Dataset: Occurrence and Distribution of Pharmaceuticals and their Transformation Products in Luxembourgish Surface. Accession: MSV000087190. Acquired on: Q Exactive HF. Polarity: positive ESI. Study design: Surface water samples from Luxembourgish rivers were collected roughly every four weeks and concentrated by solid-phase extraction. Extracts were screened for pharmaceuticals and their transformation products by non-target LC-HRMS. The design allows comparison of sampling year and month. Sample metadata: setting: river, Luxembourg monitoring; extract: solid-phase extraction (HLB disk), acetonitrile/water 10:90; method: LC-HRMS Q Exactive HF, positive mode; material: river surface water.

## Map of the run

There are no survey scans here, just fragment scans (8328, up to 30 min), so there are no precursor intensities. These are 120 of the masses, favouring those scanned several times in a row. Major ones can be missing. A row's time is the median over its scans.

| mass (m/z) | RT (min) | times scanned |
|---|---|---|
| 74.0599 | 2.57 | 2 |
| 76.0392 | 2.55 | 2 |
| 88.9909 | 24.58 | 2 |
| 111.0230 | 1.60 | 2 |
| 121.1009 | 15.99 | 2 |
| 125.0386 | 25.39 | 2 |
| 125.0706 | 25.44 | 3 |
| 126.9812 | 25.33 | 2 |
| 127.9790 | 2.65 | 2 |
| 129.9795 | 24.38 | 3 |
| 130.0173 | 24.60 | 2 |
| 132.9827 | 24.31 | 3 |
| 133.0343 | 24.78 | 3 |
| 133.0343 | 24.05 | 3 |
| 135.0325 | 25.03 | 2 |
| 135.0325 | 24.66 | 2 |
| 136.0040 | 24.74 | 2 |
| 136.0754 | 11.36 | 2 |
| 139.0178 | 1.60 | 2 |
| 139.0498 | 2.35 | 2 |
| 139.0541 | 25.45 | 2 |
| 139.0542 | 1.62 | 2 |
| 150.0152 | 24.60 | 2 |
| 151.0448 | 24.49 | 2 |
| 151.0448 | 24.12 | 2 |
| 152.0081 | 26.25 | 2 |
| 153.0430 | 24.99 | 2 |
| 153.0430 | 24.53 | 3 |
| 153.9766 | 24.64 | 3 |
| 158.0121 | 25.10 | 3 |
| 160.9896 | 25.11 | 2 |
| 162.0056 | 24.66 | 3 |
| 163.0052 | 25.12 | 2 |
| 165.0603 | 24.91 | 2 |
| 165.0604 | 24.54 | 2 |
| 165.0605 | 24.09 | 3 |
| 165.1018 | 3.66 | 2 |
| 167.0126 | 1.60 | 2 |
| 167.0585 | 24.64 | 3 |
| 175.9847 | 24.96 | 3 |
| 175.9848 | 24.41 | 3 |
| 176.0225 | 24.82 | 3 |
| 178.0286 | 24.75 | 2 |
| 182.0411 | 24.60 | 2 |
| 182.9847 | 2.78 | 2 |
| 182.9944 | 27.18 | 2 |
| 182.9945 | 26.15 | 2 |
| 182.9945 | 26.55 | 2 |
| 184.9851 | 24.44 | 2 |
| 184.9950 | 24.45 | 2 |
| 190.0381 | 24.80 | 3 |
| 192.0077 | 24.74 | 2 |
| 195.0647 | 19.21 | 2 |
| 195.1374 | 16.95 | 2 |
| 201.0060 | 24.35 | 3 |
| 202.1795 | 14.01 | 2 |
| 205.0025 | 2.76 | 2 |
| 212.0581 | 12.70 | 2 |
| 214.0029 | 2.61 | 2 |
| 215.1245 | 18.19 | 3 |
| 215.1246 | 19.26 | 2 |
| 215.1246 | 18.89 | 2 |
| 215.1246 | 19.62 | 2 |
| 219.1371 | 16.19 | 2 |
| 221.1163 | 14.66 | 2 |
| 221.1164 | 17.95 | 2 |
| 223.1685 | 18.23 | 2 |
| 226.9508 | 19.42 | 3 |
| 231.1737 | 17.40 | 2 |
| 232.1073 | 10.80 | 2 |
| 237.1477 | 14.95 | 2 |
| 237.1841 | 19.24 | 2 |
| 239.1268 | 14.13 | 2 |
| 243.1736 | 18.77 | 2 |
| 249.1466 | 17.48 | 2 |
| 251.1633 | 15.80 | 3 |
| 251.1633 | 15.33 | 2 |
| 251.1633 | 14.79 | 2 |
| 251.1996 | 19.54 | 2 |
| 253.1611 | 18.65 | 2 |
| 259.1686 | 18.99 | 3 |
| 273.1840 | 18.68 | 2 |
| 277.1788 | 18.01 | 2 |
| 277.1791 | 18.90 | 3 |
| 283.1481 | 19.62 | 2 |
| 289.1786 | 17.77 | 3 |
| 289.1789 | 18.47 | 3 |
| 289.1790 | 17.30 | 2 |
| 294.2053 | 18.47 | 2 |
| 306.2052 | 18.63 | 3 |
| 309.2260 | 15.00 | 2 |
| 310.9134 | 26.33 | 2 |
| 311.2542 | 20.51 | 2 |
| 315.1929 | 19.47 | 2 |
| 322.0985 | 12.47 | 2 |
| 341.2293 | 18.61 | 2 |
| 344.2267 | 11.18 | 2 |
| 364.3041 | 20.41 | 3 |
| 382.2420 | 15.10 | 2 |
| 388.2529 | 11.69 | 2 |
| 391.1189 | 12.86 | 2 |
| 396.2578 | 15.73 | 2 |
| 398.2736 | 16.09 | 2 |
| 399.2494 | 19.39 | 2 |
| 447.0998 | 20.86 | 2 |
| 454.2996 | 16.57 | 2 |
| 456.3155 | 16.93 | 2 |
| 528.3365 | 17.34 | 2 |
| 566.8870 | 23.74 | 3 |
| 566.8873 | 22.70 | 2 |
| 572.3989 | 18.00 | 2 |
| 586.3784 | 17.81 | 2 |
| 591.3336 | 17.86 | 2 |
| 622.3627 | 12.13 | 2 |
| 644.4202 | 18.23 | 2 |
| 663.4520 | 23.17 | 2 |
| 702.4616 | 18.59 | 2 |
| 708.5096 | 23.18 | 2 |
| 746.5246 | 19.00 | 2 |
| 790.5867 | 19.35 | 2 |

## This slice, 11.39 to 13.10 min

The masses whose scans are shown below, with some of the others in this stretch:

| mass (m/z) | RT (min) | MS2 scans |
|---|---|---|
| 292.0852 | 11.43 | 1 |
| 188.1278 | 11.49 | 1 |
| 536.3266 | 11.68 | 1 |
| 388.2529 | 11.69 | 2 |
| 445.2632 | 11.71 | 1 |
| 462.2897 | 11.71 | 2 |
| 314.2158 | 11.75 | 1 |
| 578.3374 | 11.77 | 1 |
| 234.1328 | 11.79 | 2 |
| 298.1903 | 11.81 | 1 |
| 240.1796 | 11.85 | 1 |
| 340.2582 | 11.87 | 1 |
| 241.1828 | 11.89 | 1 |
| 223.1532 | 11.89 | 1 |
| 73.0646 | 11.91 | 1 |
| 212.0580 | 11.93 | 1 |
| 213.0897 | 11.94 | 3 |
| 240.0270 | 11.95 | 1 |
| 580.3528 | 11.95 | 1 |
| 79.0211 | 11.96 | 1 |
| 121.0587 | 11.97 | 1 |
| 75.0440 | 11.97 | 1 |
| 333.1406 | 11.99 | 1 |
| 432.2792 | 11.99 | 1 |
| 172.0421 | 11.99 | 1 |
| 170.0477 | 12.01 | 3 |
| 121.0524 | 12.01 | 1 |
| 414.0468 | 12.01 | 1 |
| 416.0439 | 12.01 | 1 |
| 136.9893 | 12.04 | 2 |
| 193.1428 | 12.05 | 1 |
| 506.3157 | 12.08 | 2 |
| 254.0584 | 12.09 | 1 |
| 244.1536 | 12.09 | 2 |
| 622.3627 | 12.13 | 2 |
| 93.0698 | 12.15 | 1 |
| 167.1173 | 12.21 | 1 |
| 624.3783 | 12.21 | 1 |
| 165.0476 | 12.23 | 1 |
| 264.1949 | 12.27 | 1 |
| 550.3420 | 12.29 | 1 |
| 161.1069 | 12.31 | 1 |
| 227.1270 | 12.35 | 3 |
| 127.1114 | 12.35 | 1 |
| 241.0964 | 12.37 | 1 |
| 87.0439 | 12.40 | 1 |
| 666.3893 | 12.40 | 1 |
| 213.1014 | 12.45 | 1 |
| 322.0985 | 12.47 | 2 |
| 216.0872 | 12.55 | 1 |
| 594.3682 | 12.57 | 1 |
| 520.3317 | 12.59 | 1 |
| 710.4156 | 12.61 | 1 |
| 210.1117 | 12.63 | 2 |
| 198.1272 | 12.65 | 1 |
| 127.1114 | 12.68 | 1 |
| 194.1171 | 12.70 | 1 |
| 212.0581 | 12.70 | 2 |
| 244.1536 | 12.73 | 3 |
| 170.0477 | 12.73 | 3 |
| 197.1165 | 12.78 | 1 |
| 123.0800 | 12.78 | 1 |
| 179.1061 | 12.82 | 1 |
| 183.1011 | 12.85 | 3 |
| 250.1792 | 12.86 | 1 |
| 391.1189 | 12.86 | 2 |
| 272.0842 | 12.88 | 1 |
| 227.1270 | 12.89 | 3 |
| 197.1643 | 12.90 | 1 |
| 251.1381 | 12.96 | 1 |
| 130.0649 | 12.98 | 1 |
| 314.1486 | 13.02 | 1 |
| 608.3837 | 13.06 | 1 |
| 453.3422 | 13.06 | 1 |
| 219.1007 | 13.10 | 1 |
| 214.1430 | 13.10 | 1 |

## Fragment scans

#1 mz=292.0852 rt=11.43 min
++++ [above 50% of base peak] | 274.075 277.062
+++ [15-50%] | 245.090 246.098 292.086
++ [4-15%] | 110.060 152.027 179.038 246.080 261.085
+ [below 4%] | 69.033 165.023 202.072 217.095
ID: Mass differences fit H2O to 274.075. Low-mass fragments fit 110.060 C6H8NO+. No confident formula. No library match.

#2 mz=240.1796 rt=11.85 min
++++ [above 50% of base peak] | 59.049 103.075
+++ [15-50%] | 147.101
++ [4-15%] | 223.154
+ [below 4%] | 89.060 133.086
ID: Tetraglyme, COCCOCCOCCOCCOC; C10H22O5, [M+NH4]+. No standard was run. Confidence 0.99.
Ranked candidates for C10H22O5 [M+NH4]+: 0.99 Tetraglyme, COCCOCCOCCOCCOC; 0.01 other
Assigned peaks: 223.154: C10H23O5+ (loss of NH3); 147.101: C7H15O3+ from *CCOCCOCCOC; 103.075: C5H11O2+ from *CCOCCOC; 59.049: C3H7O+

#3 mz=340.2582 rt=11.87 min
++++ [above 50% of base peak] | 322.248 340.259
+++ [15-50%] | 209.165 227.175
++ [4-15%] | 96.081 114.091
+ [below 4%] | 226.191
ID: [M+H]+ of C18H33N3O3, probably O=C1CCCCCNC(=O)CCCCCNC(=O)CCCCCN1. Confidence 0.75.
Ranked candidates for C18H33N3O3 [M+H]+: 0.75 O=C1CCCCCNC(=O)CCCCCNC(=O)CCCCCN1; 0.25 other
Assigned peaks: 340.259: precursor; 322.248: C18H32N3O2+ (loss of H2O); 227.175: C12H23N2O2+; 209.165: C12H21N2O+; 114.091: C6H12NO+; 96.081: C6H10N+

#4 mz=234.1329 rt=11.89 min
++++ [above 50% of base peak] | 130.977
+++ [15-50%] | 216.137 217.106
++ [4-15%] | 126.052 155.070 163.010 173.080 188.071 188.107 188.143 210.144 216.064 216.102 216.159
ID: Tentative composition C10H20NO5+. Another ion of the same compound would help confirm this.

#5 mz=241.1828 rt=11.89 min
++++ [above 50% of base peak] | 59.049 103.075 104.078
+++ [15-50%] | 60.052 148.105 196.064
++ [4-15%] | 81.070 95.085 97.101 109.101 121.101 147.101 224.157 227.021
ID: Tetraglyme, COCCOCCOCCOCCOC; C10H22O5, [M+NH4]+. No standard was run. What was isolated is the M+1 isotope of that ion. Confidence 0.92.

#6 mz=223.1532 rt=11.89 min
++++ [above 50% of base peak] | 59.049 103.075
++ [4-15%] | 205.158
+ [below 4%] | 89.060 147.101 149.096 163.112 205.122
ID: Elutes with scan 2, and the two masses fit one molecule, C10H22O5, as [M+NH4]+ there and [M+H]+ here. Tentatively Tetraglyme, COCCOCCOCCOCCOC (C10H22O5, [M+H]+). Confidence 0.64.
Ranked candidates for C10H22O5 [M+H]+: 0.64 Tetraglyme, COCCOCCOCCOCCOC; 0.36 other
Assigned peaks: 103.075: C5H11O2+; 59.049: C3H7O+

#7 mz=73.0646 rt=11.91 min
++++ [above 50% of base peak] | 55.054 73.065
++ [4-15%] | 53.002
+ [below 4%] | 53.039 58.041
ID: C4H9O+; most likely C4H8O as [M+H]+. No structure assigned. Confidence 0.95. Class: Organooxygen compounds.
Ranked candidates for C4H8O [M+H]+: 0.47 Butanone, CCC(C)=O; 0.11 2-methylpropanal, CC(C)C=O; 0.42 other
Assigned peaks: 73.065: precursor; 55.054: C4H7+ (loss of H2O)

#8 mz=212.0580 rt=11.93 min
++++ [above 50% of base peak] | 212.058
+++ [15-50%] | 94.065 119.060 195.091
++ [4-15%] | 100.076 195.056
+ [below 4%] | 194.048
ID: Low-mass fragments fit 119.060 C7H7N2+, 100.076 C5H10NO+, 94.065 C6H8N+. No confident formula. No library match.

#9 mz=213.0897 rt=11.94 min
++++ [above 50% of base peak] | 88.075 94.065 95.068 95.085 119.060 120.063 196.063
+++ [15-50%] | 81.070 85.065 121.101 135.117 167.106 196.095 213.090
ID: Mass differences fit NH3 to 196.063. Low-mass fragments fit 135.117 C10H15+, 121.101 C9H13+, 119.060 C7H7N2+, 95.085 C7H11+, 94.065 C6H8N+, 88.075 C4H10NO+, 85.065 C5H9O+, 81.070 C6H9+. No confident formula. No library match.

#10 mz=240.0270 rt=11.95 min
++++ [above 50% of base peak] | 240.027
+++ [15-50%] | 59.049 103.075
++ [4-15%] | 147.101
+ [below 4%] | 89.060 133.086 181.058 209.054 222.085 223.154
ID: Low-mass fragments fit 103.075 C5H11O2+, 59.049 C3H7O+. No confident formula. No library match.

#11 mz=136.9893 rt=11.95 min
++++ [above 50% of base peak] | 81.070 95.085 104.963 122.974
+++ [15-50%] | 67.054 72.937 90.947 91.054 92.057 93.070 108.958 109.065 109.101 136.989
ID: Likely iron adduct ion: FeC2H9O3+. Confidence 0.97.

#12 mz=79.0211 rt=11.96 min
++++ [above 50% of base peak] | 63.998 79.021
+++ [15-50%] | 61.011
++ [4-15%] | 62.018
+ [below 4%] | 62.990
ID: Dimethyl sulfoxide, C[S+](C)[O-]; C2H6OS, [M+H]+. No standard was run. Confidence 0.90.
Ranked candidates for C2H6OS [M+H]+: 0.90 Dimethyl sulfoxide, C[S+](C)[O-]; 0.10 other
Assigned peaks: 79.021: precursor; 61.011: C2H5S+ (loss of H2O)

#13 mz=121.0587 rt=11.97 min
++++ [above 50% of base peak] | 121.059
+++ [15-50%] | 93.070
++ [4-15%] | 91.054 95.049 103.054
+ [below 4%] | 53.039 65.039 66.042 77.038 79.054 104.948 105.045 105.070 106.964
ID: No confident formula. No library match.

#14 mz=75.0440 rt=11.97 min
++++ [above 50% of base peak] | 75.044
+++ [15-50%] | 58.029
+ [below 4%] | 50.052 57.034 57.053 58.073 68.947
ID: C3H7O2+; most likely C3H6O2 as [M+H]+. No structure assigned.

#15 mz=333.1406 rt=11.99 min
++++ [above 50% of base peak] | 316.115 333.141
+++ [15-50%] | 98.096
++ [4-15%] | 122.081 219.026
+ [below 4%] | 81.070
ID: Tentatively Flecainide meta-O-dealkylated, O=C(NCC1CCCCN1)c1cc(O)ccc1OCC(F)(F)F (C15H19F3N2O3, [M+H]+). Confidence 0.69.
Ranked candidates for C15H19F3N2O3 [M+H]+: 0.69 Flecainide meta-O-dealkylated, O=C(NCC1CCCCN1)c1cc(O)ccc1OCC(F)(F)F; 0.31 other
Assigned peaks: 333.141: precursor; 316.115: C15H17F3NO3+ (loss of NH3); 219.026: C9H6F3O3+; 122.081: C4H12NO3+; 98.096: C6H12N+

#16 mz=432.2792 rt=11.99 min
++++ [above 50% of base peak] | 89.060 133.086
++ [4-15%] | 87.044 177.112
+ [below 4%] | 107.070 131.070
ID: Tentatively Nonaethylene glycol, OCCOCCOCCOCCOCCOCCOCCOCCOCCO (C18H38O10, [M+NH4]+). Confidence 0.68. Class: Organooxygen compounds.
Ranked candidates for C18H38O10 [M+NH4]+: 0.68 Nonaethylene glycol, OCCOCCOCCOCCOCCOCCOCCOCCOCCO; 0.32 other
Assigned peaks: 177.112: C8H17O4+; 133.086: C6H13O3+; 89.060: C4H9O2+; 87.044: C4H7O2+

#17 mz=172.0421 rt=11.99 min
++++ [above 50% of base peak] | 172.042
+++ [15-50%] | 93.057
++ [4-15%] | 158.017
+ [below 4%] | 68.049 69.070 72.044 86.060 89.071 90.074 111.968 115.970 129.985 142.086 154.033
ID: C7H10NO2S+; most likely C7H9NO2S as [M+H]+. No structure assigned. Confidence 0.82.
Assigned peaks: 172.042: precursor; 93.057: C6H7N+•; 68.049: C4H6N+

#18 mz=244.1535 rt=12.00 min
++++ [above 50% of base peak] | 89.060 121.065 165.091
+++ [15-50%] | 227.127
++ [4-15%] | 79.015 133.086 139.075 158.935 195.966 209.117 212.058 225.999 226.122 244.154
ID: Tentatively 2-[2-(2-phenoxyethoxy)ethoxy]ethanol, OCCOCCOCCOc1ccccc1 (C12H18O4, [M+NH4]+). Confidence 0.62. Class: Phenol ethers.
Ranked candidates for C12H18O4 [M+NH4]+: 0.62 2-[2-(2-phenoxyethoxy)ethoxy]ethanol, OCCOCCOCCOc1ccccc1; 0.38 other
Assigned peaks: 244.154: precursor; 227.127: C12H19O4+ (loss of NH3); 209.117: C12H17O3+ (loss of H2O + NH3); 165.091: C10H13O2+; 139.075: C8H11O2+; 133.086: C6H13O3+; 121.065: C8H9O+; 89.060: C4H9O2+

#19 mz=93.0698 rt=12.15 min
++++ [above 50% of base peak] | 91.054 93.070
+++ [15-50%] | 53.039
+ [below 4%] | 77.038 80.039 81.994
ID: Composition C7H9+; not identified further.

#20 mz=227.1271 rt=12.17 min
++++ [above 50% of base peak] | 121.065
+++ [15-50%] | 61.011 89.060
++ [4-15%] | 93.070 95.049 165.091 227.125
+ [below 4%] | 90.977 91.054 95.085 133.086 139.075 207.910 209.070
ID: Tentatively 2-[2-(2-phenoxyethoxy)ethoxy]ethanol, OCCOCCOCCOc1ccccc1 (C12H18O4, [M+H]+). Confidence 0.53.
Ranked candidates for C12H18O4 [M+H]+: 0.53 2-[2-(2-phenoxyethoxy)ethoxy]ethanol, OCCOCCOCCOc1ccccc1; 0.05 2-[1-(2-phenoxyethoxy)ethoxy]ethanol, CC(OCCO)OCCOc1ccccc1; 0.42 other
Assigned peaks: 227.125: precursor; 165.091: C10H13O2+ (loss of C2H6O2); 121.065: C8H9O+; 95.049: C6H7O+; 93.070: C7H9+; 89.060: C4H9O2+

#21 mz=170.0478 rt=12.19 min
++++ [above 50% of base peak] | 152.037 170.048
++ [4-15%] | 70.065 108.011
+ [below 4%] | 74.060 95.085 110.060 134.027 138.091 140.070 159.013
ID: Tentatively 2-(2-hydroxyethylamino)ethanesulfonic acid, O=S(=O)(O)CCNCCO (C4H11NO4S, [M+H]+). Confidence 0.57. Class: Organic sulfonic acids and derivatives.
Ranked candidates for C4H11NO4S [M+H]+: 0.57 2-(2-hydroxyethylamino)ethanesulfonic acid, O=S(=O)(O)CCNCCO; 0.43 other
Assigned peaks: 170.048: precursor; 152.037: C4H10NO3S+ (loss of H2O); 108.011: C2H6NO2S+ (loss of C2H6O2); 70.065: C4H8N+

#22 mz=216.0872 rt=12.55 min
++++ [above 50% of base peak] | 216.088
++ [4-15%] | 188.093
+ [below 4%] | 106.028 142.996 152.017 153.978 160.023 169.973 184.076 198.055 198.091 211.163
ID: Mass differences fit CO to 188.093. No confident formula. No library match.

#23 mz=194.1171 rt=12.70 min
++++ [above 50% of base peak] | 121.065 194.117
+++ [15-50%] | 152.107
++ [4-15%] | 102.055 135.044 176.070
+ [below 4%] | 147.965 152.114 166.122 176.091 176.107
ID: C11H16NO2+; most likely C11H15NO2 as [M+H]+. No structure assigned. Confidence 0.89.
Ranked candidates for C11H15NO2 [M+H]+: 0.36 N-[2-(4-hydroxyphenyl)ethyl]-N-methylacetamide, CC(=O)N(C)CCc1ccc(O)cc1; 0.64 other
Assigned peaks: 194.117: precursor; 152.107: C9H14NO+ (loss of C2H2O); 135.044: C8H7O2+ (loss of C3H9N); 121.065: C8H9O+ (loss of C3H7NO); 102.055: C4H8NO2+ (loss of C7H8)

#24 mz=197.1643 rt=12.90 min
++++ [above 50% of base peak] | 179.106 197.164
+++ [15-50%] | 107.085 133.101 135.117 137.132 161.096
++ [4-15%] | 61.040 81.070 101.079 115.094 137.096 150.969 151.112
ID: Tentative composition C11H21N2O+.

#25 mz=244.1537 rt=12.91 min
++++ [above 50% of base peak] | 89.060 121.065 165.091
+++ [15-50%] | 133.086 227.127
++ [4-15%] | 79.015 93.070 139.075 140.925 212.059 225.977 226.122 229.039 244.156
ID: Tentatively 2-[2-(2-phenoxyethoxy)ethoxy]ethanol, OCCOCCOCCOc1ccccc1 (C12H18O4, [M+NH4]+). Confidence 0.63.
Ranked candidates for C12H18O4 [M+NH4]+: 0.63 2-[2-(2-phenoxyethoxy)ethoxy]ethanol, OCCOCCOCCOc1ccccc1; 0.37 other
Assigned peaks: 244.156: precursor; 227.127: C12H19O4+ (loss of NH3); 165.091: C10H13O2+; 139.075: C8H11O2+; 133.086: C6H13O3+; 121.065: C8H9O+; 93.070: C7H9+; 89.060: C4H9O2+

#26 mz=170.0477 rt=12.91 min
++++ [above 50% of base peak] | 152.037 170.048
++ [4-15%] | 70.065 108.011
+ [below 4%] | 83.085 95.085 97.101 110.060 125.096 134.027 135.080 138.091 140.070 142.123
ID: [M+H]+ of C4H11NO4S, probably 2-(2-hydroxyethylamino)ethanesulfonic acid, O=S(=O)(O)CCNCCO. Confidence 0.74.
Ranked candidates for C4H11NO4S [M+H]+: 0.74 2-(2-hydroxyethylamino)ethanesulfonic acid, O=S(=O)(O)CCNCCO; 0.26 other
Assigned peaks: 170.048: precursor; 152.037: C4H10NO3S+ (loss of H2O); 134.027: C4H8NO2S+ (loss of 2 H2O); 108.011: C2H6NO2S+ (loss of C2H6O2); 70.065: C4H8N+

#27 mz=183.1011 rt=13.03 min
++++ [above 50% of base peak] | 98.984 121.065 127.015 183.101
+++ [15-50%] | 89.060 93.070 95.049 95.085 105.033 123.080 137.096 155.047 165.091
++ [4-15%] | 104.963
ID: Mass differences fit H2O to 165.091, CH2O2 to 137.096, C2H4O2 to 123.080. Low-mass fragments fit 137.096 C9H13O+, 123.080 C8H11O+, 121.065 C8H9O+, 95.085 C7H11+, 95.049 C6H7O+, 93.070 C7H9+, 89.060 C4H9O2+. No confident formula. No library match.

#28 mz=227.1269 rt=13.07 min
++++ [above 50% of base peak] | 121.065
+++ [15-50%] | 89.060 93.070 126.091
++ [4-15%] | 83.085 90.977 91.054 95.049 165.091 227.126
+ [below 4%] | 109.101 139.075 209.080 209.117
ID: C12H19O4+; most likely C12H18O4 as [M+H]+. No structure assigned. Confidence 0.80.
Ranked candidates for C12H18O4 [M+H]+: 0.42 2-[2-(2-phenoxyethoxy)ethoxy]ethanol, OCCOCCOCCOc1ccccc1; 0.58 other
Assigned peaks: 227.126: precursor; 165.091: C10H13O2+ (loss of C2H6O2); 121.065: C8H9O+; 95.049: C6H7O+; 93.070: C7H9+; 91.054: C7H7+; 89.060: C4H9O2+; 83.085: C6H11+

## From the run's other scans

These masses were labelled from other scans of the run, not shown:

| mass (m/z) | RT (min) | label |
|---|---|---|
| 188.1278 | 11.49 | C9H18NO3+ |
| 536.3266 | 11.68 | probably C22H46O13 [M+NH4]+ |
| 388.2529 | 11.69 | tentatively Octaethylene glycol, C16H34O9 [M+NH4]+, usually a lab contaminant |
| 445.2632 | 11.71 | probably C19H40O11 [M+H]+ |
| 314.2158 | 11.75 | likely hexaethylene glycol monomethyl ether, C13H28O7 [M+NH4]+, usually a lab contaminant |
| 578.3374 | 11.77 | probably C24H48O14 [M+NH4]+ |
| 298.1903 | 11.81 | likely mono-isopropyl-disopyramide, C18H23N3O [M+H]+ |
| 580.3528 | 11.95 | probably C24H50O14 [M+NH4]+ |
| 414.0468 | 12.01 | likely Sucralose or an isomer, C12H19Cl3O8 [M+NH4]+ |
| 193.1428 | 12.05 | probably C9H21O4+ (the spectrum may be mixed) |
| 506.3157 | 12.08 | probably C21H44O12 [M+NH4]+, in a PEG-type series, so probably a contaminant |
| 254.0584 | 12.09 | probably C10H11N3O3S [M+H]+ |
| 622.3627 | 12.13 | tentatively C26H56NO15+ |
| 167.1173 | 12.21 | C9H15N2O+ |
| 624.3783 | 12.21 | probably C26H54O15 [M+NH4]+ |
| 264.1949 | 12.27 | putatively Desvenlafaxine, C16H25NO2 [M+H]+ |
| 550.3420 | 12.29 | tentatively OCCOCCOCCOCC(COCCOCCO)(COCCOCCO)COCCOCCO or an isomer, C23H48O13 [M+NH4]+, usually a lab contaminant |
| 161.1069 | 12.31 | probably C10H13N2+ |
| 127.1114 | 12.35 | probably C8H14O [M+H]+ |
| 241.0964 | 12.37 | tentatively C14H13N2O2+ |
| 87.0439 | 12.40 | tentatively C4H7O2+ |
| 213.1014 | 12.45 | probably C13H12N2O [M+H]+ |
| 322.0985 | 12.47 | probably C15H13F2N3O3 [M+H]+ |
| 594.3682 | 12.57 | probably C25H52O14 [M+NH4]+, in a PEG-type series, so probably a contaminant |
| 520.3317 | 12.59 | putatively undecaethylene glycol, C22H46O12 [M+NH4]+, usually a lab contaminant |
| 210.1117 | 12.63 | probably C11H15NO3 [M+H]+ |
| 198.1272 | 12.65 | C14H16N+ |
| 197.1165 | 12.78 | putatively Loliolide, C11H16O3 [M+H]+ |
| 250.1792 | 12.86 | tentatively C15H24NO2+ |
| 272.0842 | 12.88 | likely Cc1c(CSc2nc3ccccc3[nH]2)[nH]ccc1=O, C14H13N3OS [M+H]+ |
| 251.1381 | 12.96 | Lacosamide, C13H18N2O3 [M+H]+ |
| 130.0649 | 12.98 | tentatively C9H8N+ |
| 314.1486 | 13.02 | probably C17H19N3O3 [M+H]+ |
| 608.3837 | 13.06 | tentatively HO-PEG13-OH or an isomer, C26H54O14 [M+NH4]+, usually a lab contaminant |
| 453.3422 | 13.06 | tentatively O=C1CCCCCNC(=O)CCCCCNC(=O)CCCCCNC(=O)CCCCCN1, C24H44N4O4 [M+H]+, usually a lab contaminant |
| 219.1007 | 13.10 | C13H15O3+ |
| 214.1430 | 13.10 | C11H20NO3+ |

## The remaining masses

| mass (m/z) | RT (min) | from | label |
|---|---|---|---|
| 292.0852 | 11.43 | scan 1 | unknown |
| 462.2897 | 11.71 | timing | probably [M+NH4]+ of the molecule that gives 445.2632 (C19H40O11) |
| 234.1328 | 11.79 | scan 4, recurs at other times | tentatively C10H20NO5+ (perhaps background, or a peak's tail) |
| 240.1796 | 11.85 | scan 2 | Tetraglyme, C10H22O5 [M+NH4]+, usually a lab contaminant |
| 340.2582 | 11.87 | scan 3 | likely O=C1CCCCCNC(=O)CCCCCNC(=O)CCCCCN1, C18H33N3O3 [M+H]+, usually a lab contaminant |
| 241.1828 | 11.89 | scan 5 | perhaps an isotope peak of C10H26NO5+ |
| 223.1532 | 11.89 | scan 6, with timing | probably [M+H]+ of the molecule that gives 240.1796 (Tetraglyme), usually a lab contaminant |
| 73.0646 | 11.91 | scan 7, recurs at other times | probably C4H8O [M+H]+ (perhaps background, or a peak's tail) |
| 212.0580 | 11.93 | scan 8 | unknown |
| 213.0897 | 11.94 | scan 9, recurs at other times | unknown (perhaps background, or a peak's tail) |
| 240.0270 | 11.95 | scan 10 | unknown |
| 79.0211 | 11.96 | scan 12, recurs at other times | Dimethyl sulfoxide, C2H6OS [M+H]+, usually a lab contaminant (perhaps background, or a peak's tail) |
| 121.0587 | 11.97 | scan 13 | unknown |
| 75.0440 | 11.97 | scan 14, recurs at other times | probably C3H6O2 [M+H]+ (perhaps background, or a peak's tail) |
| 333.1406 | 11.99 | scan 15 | tentatively Flecainide meta-O-dealkylated, C15H19F3N2O3 [M+H]+ |
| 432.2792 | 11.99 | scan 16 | tentatively Nonaethylene glycol, C18H38O10 [M+NH4]+, usually a lab contaminant |
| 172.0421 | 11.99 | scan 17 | probably C7H9NO2S [M+H]+ |
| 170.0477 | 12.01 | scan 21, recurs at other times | tentatively 2-(2-hydroxyethylamino)ethanesulfonic acid, C4H11NO4S [M+H]+ (perhaps background, or a peak's tail) |
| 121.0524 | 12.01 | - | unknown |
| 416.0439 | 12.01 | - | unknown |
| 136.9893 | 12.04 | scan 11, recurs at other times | probably an iron adduct ion (perhaps background, or a peak's tail) |
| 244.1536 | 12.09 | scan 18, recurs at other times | tentatively 2-[2-(2-phenoxyethoxy)ethoxy]ethanol, C12H18O4 [M+NH4]+, usually a lab contaminant (perhaps background, or a peak's tail) |
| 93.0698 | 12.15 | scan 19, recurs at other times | probably C7H9+ (perhaps background, or a peak's tail) |
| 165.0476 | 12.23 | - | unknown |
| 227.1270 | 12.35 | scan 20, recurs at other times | tentatively 2-[2-(2-phenoxyethoxy)ethoxy]ethanol, C12H18O4 [M+H]+, usually a lab contaminant (perhaps background, or a peak's tail) |
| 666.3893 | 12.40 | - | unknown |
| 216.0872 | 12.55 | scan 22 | unknown |
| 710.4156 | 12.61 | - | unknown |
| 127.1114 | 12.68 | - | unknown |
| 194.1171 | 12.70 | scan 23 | probably C11H15NO2 [M+H]+ |
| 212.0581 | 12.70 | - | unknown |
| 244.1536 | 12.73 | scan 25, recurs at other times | tentatively 2-[2-(2-phenoxyethoxy)ethoxy]ethanol, C12H18O4 [M+NH4]+, usually a lab contaminant (perhaps background, or a peak's tail) |
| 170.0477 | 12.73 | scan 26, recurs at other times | likely 2-(2-hydroxyethylamino)ethanesulfonic acid, C4H11NO4S [M+H]+ (perhaps background, or a peak's tail) |
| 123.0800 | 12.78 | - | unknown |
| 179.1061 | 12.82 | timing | probably [M+H-H2O]+ of the molecule that gives 197.1165 (putatively Loliolide) |
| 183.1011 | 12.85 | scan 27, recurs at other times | unknown (perhaps background, or a peak's tail) |
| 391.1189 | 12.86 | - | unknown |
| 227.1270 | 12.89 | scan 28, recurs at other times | probably C12H18O4 [M+H]+ (perhaps background, or a peak's tail) |
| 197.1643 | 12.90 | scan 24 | tentatively C11H21N2O+ |

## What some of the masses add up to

- At 11.71 min, 2 masses probably come from one molecule, C19H40O11: 445.2632 [M+H]+ and 462.2897 [M+NH4]+.
- At 11.85 min, 2 masses probably come from one molecule, Tetraglyme (C10H22O5), usually a lab contaminant: 240.1796 [M+NH4]+ and 223.1532 [M+H]+.
- At 12.78 min, 2 masses probably come from one molecule, putatively Loliolide (C11H16O3): 197.1165 [M+H]+ and 179.1061 [M+H-H2O]+.